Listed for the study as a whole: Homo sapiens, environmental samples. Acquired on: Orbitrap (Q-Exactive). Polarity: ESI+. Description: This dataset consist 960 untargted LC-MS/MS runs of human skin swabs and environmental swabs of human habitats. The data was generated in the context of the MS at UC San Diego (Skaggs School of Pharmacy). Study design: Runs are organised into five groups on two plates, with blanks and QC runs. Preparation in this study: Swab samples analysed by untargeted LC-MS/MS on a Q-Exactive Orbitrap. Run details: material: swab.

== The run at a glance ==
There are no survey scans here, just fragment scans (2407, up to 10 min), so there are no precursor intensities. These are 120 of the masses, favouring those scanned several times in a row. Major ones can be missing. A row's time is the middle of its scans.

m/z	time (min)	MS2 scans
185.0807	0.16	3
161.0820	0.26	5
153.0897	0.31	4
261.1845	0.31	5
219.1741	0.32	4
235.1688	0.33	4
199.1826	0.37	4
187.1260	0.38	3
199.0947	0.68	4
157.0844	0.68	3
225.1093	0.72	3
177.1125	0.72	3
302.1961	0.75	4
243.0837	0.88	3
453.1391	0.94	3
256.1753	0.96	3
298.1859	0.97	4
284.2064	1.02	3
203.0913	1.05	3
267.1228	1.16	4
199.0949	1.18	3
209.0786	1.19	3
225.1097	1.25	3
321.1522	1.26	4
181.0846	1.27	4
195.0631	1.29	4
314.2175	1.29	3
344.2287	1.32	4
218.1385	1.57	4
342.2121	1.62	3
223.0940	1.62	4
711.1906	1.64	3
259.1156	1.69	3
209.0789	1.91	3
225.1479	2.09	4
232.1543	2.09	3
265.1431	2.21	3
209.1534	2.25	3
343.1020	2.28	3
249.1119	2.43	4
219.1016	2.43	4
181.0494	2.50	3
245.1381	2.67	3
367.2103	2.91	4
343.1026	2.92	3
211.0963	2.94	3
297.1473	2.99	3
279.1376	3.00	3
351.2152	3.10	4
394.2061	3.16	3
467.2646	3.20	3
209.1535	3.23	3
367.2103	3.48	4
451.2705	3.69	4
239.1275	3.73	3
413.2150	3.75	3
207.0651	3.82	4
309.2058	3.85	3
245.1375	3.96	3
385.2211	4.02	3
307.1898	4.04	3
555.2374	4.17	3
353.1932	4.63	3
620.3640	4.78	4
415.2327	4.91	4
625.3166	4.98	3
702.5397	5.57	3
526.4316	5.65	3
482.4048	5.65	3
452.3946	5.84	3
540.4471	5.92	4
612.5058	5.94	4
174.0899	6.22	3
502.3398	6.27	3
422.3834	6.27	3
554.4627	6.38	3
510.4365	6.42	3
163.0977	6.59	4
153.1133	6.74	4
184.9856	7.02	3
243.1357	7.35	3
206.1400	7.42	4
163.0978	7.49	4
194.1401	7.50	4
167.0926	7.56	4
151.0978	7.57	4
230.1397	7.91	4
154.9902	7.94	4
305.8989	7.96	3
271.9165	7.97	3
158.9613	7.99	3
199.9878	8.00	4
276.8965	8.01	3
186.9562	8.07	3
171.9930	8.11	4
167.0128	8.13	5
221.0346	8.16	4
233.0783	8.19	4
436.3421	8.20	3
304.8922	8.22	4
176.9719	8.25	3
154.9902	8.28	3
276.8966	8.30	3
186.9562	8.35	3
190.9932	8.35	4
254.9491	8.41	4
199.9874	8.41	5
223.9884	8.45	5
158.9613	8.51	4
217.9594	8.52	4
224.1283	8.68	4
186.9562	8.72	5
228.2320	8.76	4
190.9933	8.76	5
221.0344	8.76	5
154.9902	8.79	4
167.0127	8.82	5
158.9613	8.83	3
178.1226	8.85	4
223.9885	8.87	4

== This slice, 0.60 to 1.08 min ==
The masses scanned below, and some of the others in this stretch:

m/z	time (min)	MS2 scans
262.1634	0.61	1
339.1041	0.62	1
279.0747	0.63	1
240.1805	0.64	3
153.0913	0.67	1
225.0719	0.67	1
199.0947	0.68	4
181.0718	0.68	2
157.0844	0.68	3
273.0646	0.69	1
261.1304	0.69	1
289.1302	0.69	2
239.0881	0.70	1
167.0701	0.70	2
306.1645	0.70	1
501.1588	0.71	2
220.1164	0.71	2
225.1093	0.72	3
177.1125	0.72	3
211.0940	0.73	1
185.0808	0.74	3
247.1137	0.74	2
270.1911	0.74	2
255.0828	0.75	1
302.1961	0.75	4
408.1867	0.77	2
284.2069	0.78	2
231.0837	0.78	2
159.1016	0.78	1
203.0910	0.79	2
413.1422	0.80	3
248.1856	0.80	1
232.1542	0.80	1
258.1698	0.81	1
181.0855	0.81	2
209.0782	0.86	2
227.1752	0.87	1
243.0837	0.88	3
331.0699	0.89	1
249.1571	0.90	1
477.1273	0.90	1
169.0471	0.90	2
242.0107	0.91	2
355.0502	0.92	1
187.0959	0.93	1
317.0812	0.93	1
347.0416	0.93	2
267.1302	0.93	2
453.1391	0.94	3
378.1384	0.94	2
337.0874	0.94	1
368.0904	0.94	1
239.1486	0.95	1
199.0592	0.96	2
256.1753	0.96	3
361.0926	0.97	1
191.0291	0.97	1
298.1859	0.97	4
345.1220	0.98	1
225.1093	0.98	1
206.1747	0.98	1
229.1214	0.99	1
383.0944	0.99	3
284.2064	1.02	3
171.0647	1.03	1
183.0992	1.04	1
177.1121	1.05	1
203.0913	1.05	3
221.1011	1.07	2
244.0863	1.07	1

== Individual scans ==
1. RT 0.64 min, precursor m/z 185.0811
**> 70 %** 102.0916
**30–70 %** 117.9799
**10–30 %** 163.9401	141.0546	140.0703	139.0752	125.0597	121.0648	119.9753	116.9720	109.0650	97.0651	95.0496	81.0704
C9H13O4+; most likely C9H12O4 as [M+H]+. No structure assigned. Some main peaks are unassigned, so the spectrum may be mixed.

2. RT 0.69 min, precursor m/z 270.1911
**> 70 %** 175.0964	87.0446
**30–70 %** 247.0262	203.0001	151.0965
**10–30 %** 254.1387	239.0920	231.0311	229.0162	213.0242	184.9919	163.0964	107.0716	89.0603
Ion formula probably C11H28NO6+. A better scan would help confirm this.

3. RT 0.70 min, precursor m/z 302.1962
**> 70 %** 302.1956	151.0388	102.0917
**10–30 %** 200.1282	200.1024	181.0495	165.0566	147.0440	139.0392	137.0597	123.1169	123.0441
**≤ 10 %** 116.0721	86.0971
[M+H]+ of C15H27NO5; best candidate, uncertain: CC1(C)CC(OC(=O)CCC(=O)O)CC(C)(C)N1CCO. (p = 0.68).
Structure candidates for C15H27NO5 [M+H]+, most likely first: 0.68 CC1(C)CC(OC(=O)CCC(=O)O)CC(C)(C)N1CCO; 0.32 something else
Fragment ions: m/z 86.0971 C5H12N+; m/z 102.0917 C5H12NO+; m/z 123.0441 C7H7O2+; m/z 123.1169 C9H15+ (loss of C6H13NO5); m/z 137.0597 C8H9O2+; m/z 139.0392 C7H7O3+; m/z 147.0440 C9H7O2+; m/z 151.0388 C8H7O3+; m/z 200.1282 C10H18NO3+ (loss of C5H10O2); m/z 302.1956 C15H28NO5+ precursor

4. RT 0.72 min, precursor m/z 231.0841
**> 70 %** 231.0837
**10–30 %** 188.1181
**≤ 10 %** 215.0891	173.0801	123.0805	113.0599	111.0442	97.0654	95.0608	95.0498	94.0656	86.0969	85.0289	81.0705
Fragments with one fitting formula: 95.0608 C5H7N2+, 95.0498 C6H7O+, 94.0656 C6H8N+, 81.0705 C6H9+.

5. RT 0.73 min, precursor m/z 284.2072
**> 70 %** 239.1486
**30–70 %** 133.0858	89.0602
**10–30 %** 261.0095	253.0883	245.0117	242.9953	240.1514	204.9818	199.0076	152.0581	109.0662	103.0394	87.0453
C12H30NO6+; most likely C12H26O6 as [M+NH4]+. No structure assigned. (p = 0.86). Likely class: Organooxygen compounds. A better scan would help confirm this.
Structure candidates for C12H26O6 [M+NH4]+, most likely first: 0.49 3,6,9,12,15-Pentaoxaheptadecan-1-ol, CCOCCOCCOCCOCCOCCO; 0.51 something else
Fragment ions: m/z 89.0602 C4H9O2+; m/z 103.0394 C4H7O3+; m/z 133.0858 C6H13O3+; m/z 239.1486 C10H23O6+ (loss of C2H7N)

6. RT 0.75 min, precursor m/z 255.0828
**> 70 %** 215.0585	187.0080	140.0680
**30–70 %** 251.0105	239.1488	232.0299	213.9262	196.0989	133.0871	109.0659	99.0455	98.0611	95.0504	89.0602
Fragments with one fitting formula: 89.0602 C4H9O2+. Possible markers: 89.0602 (polyethylene glycol unit).

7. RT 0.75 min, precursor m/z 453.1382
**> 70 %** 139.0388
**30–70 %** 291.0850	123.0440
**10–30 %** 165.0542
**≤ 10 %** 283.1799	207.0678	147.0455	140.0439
[M+H]+ of C21H24O11; a weak lead is Catechin-5-O-glucoside, OCC1OC(Oc2cc(O)cc3c2CC(O)C(c2ccc(O)c(O)c2)O3)C(O)C(O)C1O or something close to it. (p = 0.51). Likely class: Flavonoids. A better scan would help confirm this.
Structure candidates for C21H24O11 [M+H]+, most likely first: 0.16 Catechin-5-O-glucoside, OCC1OC(Oc2cc(O)cc3c2CC(O)C(c2ccc(O)c(O)c2)O3)C(O)C(O)C1O; 0.15 Catechin 7-O-glucopyranoside, OCC1OC(Oc2cc(O)c3c(c2)OC(c2ccc(O)c(O)c2)C(O)C3)C(O)C(O)C1O; 0.06 Catechin 3-O-glucose, OCC1OC(OC2Cc3c(O)cc(O)cc3OC2c2ccc(O)c(O)c2)C(O)C(O)C1O; 0.04 OCC1OC(CO)(OC2Cc3c(O)cc(O)cc3OC2c2ccc(O)c(O)c2)C(O)C1O; 0.04 Catechin 3'-glucoside, OCC1OC(Oc2cc(C3Oc4cc(O)cc(O)c4CC3O)ccc2O)C(O)C(O)C1O; 0.55 something else
Fragment ions: m/z 123.0440 C7H7O2+; m/z 139.0388 C7H7O3+; m/z 165.0542 C9H9O3+

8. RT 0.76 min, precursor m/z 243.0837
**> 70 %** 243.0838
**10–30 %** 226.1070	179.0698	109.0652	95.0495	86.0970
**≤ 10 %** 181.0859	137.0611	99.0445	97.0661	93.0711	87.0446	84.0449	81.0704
Fragments with one fitting formula: 99.0445 C5H7O2+, 87.0446 C4H7O2+, 81.0704 C6H9+.

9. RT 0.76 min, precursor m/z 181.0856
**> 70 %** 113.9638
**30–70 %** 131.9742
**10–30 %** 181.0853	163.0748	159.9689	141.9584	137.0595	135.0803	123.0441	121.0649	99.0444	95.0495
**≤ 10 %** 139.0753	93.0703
Ion formula probably C10H13O3+.

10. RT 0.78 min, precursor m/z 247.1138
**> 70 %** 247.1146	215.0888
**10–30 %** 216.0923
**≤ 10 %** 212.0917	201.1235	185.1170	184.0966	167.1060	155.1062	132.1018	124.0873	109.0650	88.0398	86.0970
Ion formula probably C9H20NaO6+. A better scan would help confirm this. (p = 0.63).
Fragment ions: m/z 109.0650 C7H9O+; m/z 155.1062 C9H15O2+; m/z 215.0888 C8H16NaO5+ (loss of CH4O); m/z 247.1146 C9H20NaO6+ precursor

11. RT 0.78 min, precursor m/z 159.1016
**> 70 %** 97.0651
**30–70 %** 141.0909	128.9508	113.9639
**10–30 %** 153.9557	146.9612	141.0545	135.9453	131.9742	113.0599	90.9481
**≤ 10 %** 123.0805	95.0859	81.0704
C8H15O3+; most likely C8H14O3 as [M+H]+. No structure assigned. Some main peaks are unassigned, so the spectrum may be mixed.

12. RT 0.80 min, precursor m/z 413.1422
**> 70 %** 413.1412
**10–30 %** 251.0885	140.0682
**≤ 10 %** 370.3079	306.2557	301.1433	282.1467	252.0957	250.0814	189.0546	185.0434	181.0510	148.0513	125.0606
C17H26NaO10+; most likely C17H26O10 as [M+Na]+. No structure assigned. (p = 0.96).
Structure candidates for C17H26O10 [M+Na]+, most likely first: 0.48 COc1cc(CC(O)CO)cc(OC)c1OC1OC(CO)C(O)C(O)C1O; 0.52 something else
Fragment ions: m/z 125.0606 C7H9O2+; m/z 189.0546 C11H9O3+; m/z 250.0814 C11H15NaO5+•; m/z 251.0885 C11H16NaO5+ (loss of C6H10O5); m/z 282.1467 C15H22O5+•; m/z 413.1412 C17H26NaO10+ precursor

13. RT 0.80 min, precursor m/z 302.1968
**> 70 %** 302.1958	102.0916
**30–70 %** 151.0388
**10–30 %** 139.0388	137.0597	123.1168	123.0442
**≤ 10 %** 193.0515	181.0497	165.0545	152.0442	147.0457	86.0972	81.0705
[M+H]+ of C15H27NO5; best candidate, uncertain: CC1(C)CC(OC(=O)CCC(=O)O)CC(C)(C)N1CCO. (p = 0.70).
Structure candidates for C15H27NO5 [M+H]+, most likely first: 0.70 CC1(C)CC(OC(=O)CCC(=O)O)CC(C)(C)N1CCO; 0.30 something else
Fragment ions: m/z 81.0705 C6H9+; m/z 86.0972 C5H12N+; m/z 102.0916 C5H12NO+; m/z 123.0442 C7H7O2+; m/z 123.1168 C9H15+ (loss of C6H13NO5); m/z 137.0597 C8H9O2+; m/z 139.0388 C7H7O3+; m/z 151.0388 C8H7O3+; m/z 165.0545 C9H9O3+; m/z 302.1958 C15H28NO5+ precursor

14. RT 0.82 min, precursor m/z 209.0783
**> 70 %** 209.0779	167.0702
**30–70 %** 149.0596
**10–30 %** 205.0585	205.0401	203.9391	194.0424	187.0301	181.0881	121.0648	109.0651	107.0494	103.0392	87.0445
Fragments with one fitting formula: 109.0651 C7H9O+, 103.0392 C4H7O3+, 87.0445 C4H7O2+.

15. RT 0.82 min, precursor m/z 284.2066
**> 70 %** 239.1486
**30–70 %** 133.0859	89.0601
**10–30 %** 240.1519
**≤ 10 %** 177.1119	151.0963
[M+NH4]+ of C12H26O6; best candidate, uncertain: 3,6,9,12,15-Pentaoxaheptadecan-1-ol, CCOCCOCCOCCOCCOCCO. (p = 0.55). Likely class: Organooxygen compounds.
Structure candidates for C12H26O6 [M+NH4]+, most likely first: 0.55 3,6,9,12,15-Pentaoxaheptadecan-1-ol, CCOCCOCCOCCOCCOCCO; 0.45 something else
Fragment ions: m/z 89.0601 C4H9O2+; m/z 133.0859 C6H13O3+; m/z 151.0963 C6H15O4+ (loss of C6H15NO2); m/z 239.1486 C10H23O6+ (loss of C2H7N)

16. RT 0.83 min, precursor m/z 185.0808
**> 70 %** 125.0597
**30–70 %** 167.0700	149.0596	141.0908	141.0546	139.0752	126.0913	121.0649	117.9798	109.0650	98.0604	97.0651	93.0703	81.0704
C9H13O4+; most likely C9H12O4 as [M+H]+. No structure assigned. (p = 0.77).
Fragment ions: m/z 81.0704 C6H9+ (loss of C3H4O4); m/z 93.0703 C7H9+ (loss of C2H4O4); m/z 97.0651 C6H9O+ (loss of C3H4O3); m/z 109.0650 C7H9O+ (loss of C2H4O3); m/z 121.0649 C8H9O+ (loss of CH2O2 + H2O); m/z 125.0597 C7H9O2+ (loss of C2H4O2); m/z 139.0752 C8H11O2+ (loss of CH2O2); m/z 141.0546 C7H9O3+ (loss of C2H4O); m/z 141.0908 C8H13O2+ (loss of CO2); m/z 149.0596 C9H9O2+ (loss of 2 H2O); m/z 167.0700 C9H11O3+ (loss of H2O)

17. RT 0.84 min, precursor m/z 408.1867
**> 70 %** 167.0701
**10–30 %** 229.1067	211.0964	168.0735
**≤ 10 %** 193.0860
Appears at about the same time as scan 12, and the two masses fit one molecule, C17H26O10, as [M+Na]+ there and [M+NH4]+ here. [M+NH4]+ of C17H26O10; a weak lead is COc1cc(CC(O)CO)cc(OC)c1OC1OC(CO)C(O)C(O)C1O or something close to it. (p = 0.53).
Fragment ions: m/z 167.0701 C9H11O3+; m/z 193.0860 C11H13O3+; m/z 211.0964 C11H15O4+ (loss of C6H15NO6); m/z 229.1067 C11H17O5+ (loss of C6H13NO5)

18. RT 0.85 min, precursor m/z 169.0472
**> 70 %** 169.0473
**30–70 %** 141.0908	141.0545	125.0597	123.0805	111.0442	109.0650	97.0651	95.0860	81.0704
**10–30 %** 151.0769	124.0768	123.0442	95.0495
Ion formula probably C6H10NaO4+. A better scan would help confirm this.

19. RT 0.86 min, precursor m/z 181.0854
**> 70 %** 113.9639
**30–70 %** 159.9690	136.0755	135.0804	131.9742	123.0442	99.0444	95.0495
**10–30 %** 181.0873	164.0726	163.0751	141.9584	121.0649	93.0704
Ion formula probably C10H13O3+.

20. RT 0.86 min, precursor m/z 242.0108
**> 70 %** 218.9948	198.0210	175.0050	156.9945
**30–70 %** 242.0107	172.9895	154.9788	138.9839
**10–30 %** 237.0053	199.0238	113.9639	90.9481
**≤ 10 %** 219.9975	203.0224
Likely iron adduct ion: FeC8H12NO4+. (p = 0.91)

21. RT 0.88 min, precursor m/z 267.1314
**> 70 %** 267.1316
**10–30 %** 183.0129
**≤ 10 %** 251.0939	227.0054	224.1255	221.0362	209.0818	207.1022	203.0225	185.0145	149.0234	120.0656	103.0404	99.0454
Composition C11H20N2NaO4+; not identified further. Another ion of the same compound would help confirm this.

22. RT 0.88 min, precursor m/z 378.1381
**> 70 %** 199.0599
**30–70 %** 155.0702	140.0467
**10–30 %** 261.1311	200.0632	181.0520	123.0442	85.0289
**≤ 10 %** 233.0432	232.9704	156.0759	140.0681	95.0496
[M+NH4]+ of C15H20O10: Glucosyringic acid, COc1cc(C(=O)O)cc(OC)c1OC1OC(CO)C(O)C(O)C1O, or an isomer much like it. (p = 0.93). Likely class: Tannins.
Structure candidates for C15H20O10 [M+NH4]+, most likely first: 0.40 Glucosyringic acid, COc1cc(C(=O)O)cc(OC)c1OC1OC(CO)C(O)C(O)C1O; 0.12 Benzoic acid + 1O, 2MeO, O-Hex, COc1cc(C(=O)OC2OC(CO)C(O)C(O)C2O)cc(OC)c1O; 0.48 something else
Fragment ions: m/z 85.0289 C4H5O2+; m/z 95.0496 C6H7O+; m/z 123.0442 C7H7O2+; m/z 140.0467 C7H8O3+•; m/z 155.0702 C8H11O3+; m/z 181.0520 C12H7NO+•; m/z 199.0599 C9H11O5+ (loss of C6H13NO5)

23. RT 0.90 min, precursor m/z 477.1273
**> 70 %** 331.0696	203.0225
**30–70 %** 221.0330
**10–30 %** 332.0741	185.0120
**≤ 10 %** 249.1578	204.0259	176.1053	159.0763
Likely metal adduct ion. (p = 0.73)

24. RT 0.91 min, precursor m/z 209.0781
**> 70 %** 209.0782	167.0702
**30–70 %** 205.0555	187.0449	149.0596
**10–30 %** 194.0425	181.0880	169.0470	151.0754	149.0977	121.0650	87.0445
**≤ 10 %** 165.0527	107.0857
C9H14NaO4+; most likely C9H14O4 as [M+Na]+. No structure assigned. Another ion of the same compound would help confirm this. (p = 0.89).
Fragment ions: m/z 87.0445 C4H7O2+ (loss of C5H7NaO2); m/z 107.0857 C8H11+ (loss of CH3NaO4); m/z 121.0650 C8H9O+; m/z 149.0596 C9H9O2+; m/z 151.0754 C9H11O2+; m/z 165.0527 C7H10NaO3+ (loss of C2H4O); m/z 167.0702 C9H11O3+; m/z 169.0470 C6H10NaO4+ (loss of C3H4); m/z 209.0782 C9H14NaO4+ precursor

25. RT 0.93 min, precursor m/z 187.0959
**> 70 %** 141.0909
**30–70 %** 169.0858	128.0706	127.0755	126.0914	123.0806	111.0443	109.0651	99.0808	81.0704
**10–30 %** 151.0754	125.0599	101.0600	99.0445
Appears at about the same time as scan 24, and the two masses fit one molecule, C9H14O4, as [M+Na]+ there and [M+H]+ here. So this ion is probably C9H15O4+.
Fragment ions: m/z 81.0704 C6H9+ (loss of C3H6O4); m/z 99.0445 C5H7O2+ (loss of C4H8O2); m/z 99.0808 C6H11O+ (loss of C3H4O3); m/z 101.0600 C5H9O2+ (loss of C4H6O2); m/z 109.0651 C7H9O+ (loss of C2H6O3); m/z 111.0443 C6H7O2+ (loss of C3H8O2); m/z 125.0599 C7H9O2+ (loss of C2H6O2); m/z 127.0755 C7H11O2+ (loss of C2H4O2); m/z 141.0909 C8H13O2+ (loss of CH2O2); m/z 151.0754 C9H11O2+ (loss of 2 H2O); m/z 169.0858 C9H13O3+ (loss of H2O)

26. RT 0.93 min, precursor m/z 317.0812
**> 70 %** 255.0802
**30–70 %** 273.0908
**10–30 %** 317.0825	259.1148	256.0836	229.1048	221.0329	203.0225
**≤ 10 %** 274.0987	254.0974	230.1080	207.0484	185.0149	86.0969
Precursor loses CO2 to 273.0908. Fragments with one fitting formula: 86.0969 C5H12N+.

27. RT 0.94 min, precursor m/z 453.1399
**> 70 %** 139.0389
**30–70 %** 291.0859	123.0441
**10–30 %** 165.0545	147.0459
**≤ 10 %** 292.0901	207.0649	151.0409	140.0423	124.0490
[M+H]+ of C21H24O11; a weak lead is Catechin 7-O-glucopyranoside, OCC1OC(Oc2cc(O)c3c(c2)OC(c2ccc(O)c(O)c2)C(O)C3)C(O)C(O)C1O or something close to it. (p = 0.50).
Fragment ions: m/z 123.0441 C7H7O2+; m/z 139.0389 C7H7O3+; m/z 165.0545 C9H9O3+; m/z 207.0649 C11H11O4+; m/z 291.0859 C15H15O6+ (loss of C6H10O5)

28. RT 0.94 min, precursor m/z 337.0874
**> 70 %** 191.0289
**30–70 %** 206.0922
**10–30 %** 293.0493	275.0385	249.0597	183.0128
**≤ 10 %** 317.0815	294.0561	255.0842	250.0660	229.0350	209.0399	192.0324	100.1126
Precursor loses C6H10O4 to 191.0289. Fragments with one fitting formula: 100.1126 C6H14N+.

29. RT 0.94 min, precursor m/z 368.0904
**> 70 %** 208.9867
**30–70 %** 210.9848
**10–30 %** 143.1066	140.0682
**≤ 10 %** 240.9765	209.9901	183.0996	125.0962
Fragments with one fitting formula: 143.1066 C8H15O2+. Formula candidates: C15H18N3O6S+ 0.67. Top candidate: [M+H]+ of C15H17N3O6S.

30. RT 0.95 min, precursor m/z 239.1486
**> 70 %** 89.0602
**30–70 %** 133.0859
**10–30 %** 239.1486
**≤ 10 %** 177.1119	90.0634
Composition C10H23O6+; not identified further. (p = 1.00). Likely class: Organooxygen compounds. Possibly formed in the source.
Fragment ions: m/z 89.0602 C4H9O2+ (loss of C6H14O4); m/z 133.0859 C6H13O3+ (loss of C4H10O3); m/z 177.1119 C8H17O4+ (loss of C2H6O2); m/z 239.1486 C10H23O6+ precursor

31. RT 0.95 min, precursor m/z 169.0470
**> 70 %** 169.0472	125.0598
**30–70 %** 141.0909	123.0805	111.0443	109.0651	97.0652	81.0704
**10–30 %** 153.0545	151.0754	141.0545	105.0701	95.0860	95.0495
Ion formula probably C6H10NaO4+. A better scan would help confirm this.

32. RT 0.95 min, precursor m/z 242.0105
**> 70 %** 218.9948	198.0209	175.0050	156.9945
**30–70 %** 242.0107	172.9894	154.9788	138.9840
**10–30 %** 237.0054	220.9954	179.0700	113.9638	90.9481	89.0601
Likely iron adduct ion: FeC8H12NO4+. (p = 0.91)

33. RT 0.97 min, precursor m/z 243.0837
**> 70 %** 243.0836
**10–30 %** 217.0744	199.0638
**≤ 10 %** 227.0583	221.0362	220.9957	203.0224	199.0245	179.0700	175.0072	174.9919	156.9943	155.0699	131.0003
Composition C9H16NaO6+; not identified further. Another ion of the same compound would help confirm this.

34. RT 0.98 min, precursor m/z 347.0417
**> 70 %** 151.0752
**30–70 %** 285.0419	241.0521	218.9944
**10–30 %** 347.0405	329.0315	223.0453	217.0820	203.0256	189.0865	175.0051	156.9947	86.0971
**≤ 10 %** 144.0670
Precursor loses H2O to 329.0315. Fragments with one fitting formula: 86.0971 C5H12N+.

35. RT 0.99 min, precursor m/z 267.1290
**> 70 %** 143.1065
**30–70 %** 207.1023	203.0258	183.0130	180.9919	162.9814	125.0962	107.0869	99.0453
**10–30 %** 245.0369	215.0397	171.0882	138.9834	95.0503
No annotation.

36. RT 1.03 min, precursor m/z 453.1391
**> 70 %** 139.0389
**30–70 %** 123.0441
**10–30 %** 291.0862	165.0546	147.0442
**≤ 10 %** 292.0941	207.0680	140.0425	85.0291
[M+H]+ of C21H24O11; a weak lead is Catechin 7-O-glucopyranoside, OCC1OC(Oc2cc(O)c3c(c2)OC(c2ccc(O)c(O)c2)C(O)C3)C(O)C(O)C1O or something close to it. (p = 0.50). Likely class: Flavonoids.
Fragment ions: m/z 85.0291 C4H5O2+; m/z 123.0441 C7H7O2+; m/z 139.0389 C7H7O3+; m/z 147.0442 C9H7O2+; m/z 165.0546 C9H9O3+; m/z 291.0862 C15H15O6+ (loss of C6H10O5)

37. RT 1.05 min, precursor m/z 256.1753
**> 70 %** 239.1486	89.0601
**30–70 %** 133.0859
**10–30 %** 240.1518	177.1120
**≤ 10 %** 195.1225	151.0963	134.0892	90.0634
[M+NH4]+ of C10H22O6: pentaethylene glycol, OCCOCCOCCOCCOCCO. (p = 0.91). Likely class: Organooxygen compounds.
Structure candidates for C10H22O6 [M+NH4]+, most likely first: 0.91 pentaethylene glycol, OCCOCCOCCOCCOCCO; 0.09 something else
Fragment ions: m/z 89.0601 C4H9O2+ (piece *CCOCCO); m/z 133.0859 C6H13O3+ (piece *CCOCCOCCO); m/z 151.0963 C6H15O4+ (piece *OCCOCCOCCO); m/z 177.1120 C8H17O4+ (piece *CCOCCOCCOCCO); m/z 195.1225 C8H19O5+ (piece *OCCOCCOCCOCCO); m/z 239.1486 C10H23O6+ (loss of NH3)

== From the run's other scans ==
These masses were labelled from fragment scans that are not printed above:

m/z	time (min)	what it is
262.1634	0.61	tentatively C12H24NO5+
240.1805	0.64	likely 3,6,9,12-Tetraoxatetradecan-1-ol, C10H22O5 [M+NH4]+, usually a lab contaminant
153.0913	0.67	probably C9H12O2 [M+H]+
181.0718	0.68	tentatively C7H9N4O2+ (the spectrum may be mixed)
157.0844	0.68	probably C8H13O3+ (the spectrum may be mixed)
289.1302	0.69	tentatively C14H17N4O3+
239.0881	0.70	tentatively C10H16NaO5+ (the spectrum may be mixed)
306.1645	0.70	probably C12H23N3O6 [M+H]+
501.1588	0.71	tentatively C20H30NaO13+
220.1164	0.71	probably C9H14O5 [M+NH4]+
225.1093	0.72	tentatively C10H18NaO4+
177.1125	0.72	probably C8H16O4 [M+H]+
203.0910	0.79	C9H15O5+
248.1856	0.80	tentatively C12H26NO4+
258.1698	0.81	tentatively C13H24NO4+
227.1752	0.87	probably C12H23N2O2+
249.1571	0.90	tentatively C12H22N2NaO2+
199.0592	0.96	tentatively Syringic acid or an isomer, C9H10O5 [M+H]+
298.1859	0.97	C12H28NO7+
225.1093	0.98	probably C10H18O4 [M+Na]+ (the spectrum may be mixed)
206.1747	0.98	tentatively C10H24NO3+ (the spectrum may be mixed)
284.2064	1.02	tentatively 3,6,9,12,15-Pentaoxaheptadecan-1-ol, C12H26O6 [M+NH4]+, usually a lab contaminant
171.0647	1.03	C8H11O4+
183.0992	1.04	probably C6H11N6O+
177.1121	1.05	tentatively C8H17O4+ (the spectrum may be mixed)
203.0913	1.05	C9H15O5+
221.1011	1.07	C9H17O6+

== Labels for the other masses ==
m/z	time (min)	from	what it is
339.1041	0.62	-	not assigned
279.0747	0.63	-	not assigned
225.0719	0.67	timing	probably [M+Na]+ of the molecule that gives 220.1164 (C9H14O5)
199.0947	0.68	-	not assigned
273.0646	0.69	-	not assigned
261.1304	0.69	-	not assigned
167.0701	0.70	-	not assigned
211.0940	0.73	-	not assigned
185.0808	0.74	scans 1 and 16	probably C9H12O4 [M+H]+ (the spectrum may be mixed)
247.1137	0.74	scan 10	tentatively C9H20NaO6+
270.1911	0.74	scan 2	tentatively C11H28NO6+
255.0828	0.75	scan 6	not assigned
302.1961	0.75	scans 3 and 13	tentatively CC1(C)CC(OC(=O)CCC(=O)O)CC(C)(C)N1CCO, C15H27NO5 [M+H]+, usually a lab contaminant
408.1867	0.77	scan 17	tentatively COc1cc(CC(O)CO)cc(OC)c1OC1OC(CO)C(O)C(O)C1O or an isomer, C17H26O10 [M+NH4]+
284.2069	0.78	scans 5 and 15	tentatively 3,6,9,12,15-Pentaoxaheptadecan-1-ol, C12H26O6 [M+NH4]+, usually a lab contaminant
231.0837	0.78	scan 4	not assigned
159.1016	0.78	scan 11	probably C8H14O3 [M+H]+ (the spectrum may be mixed)
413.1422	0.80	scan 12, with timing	probably [M+Na]+ of the molecule that gives 408.1867 (tentatively COc1cc(CC(O)CO)cc(OC)c1OC1OC(CO)C(O)C(O)C1O or an isomer)
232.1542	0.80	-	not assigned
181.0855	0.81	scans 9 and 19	tentatively C10H13O3+
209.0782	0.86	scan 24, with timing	probably [M+Na]+ of the molecule that gives 187.0959 (C9H14O4)
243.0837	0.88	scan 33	probably C9H16NaO6+
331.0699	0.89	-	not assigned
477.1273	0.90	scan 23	probably a metal adduct ion
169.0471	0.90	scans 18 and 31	tentatively C6H10NaO4+
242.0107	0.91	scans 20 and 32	probably an iron adduct ion
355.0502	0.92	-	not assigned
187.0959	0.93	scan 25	probably C9H14O4 [M+H]+
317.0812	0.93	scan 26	not assigned
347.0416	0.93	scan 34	not assigned
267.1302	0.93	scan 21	probably C11H20N2NaO4+
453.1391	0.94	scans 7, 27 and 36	tentatively Catechin-5-O-glucoside or an isomer, C21H24O11 [M+H]+
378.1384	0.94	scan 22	Glucosyringic acid or an isomer, C15H20O10 [M+NH4]+
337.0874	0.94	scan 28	not assigned
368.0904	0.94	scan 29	not assigned
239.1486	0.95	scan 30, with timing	probably [M+H]+ of the molecule that gives 256.1753 (pentaethylene glycol), usually a lab contaminant
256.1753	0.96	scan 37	pentaethylene glycol, C10H22O6 [M+NH4]+, usually a lab contaminant
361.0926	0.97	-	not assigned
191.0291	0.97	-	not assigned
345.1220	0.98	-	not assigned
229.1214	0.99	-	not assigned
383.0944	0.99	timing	probably [M+Na]+ of the molecule that gives 378.1384 (Glucosyringic acid or an isomer)
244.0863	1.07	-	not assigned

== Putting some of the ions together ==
- At 0.71 min, 2 masses probably come from one molecule, C9H14O5: 220.1164 [M+NH4]+ and 225.0719 [M+Na]+.
- At 0.77 min, 2 masses probably come from one molecule, tentatively COc1cc(CC(O)CO)cc(OC)c1OC1OC(CO)C(O)C(O)C1O or an isomer (C17H26O10): 408.1867 [M+NH4]+ and 413.1422 [M+Na]+.
- At 0.93 min, 2 masses probably come from one molecule, C9H14O4: 187.0959 [M+H]+ and 209.0782 [M+Na]+.
- At 0.94 min, 2 masses probably come from one molecule, Glucosyringic acid or an isomer (C15H20O10): 378.1384 [M+NH4]+ and 383.0944 [M+Na]+.
- At 0.96 min, 2 masses probably come from one molecule, pentaethylene glycol (C10H22O6), usually a lab contaminant: 256.1753 [M+NH4]+ and 239.1486 [M+H]+.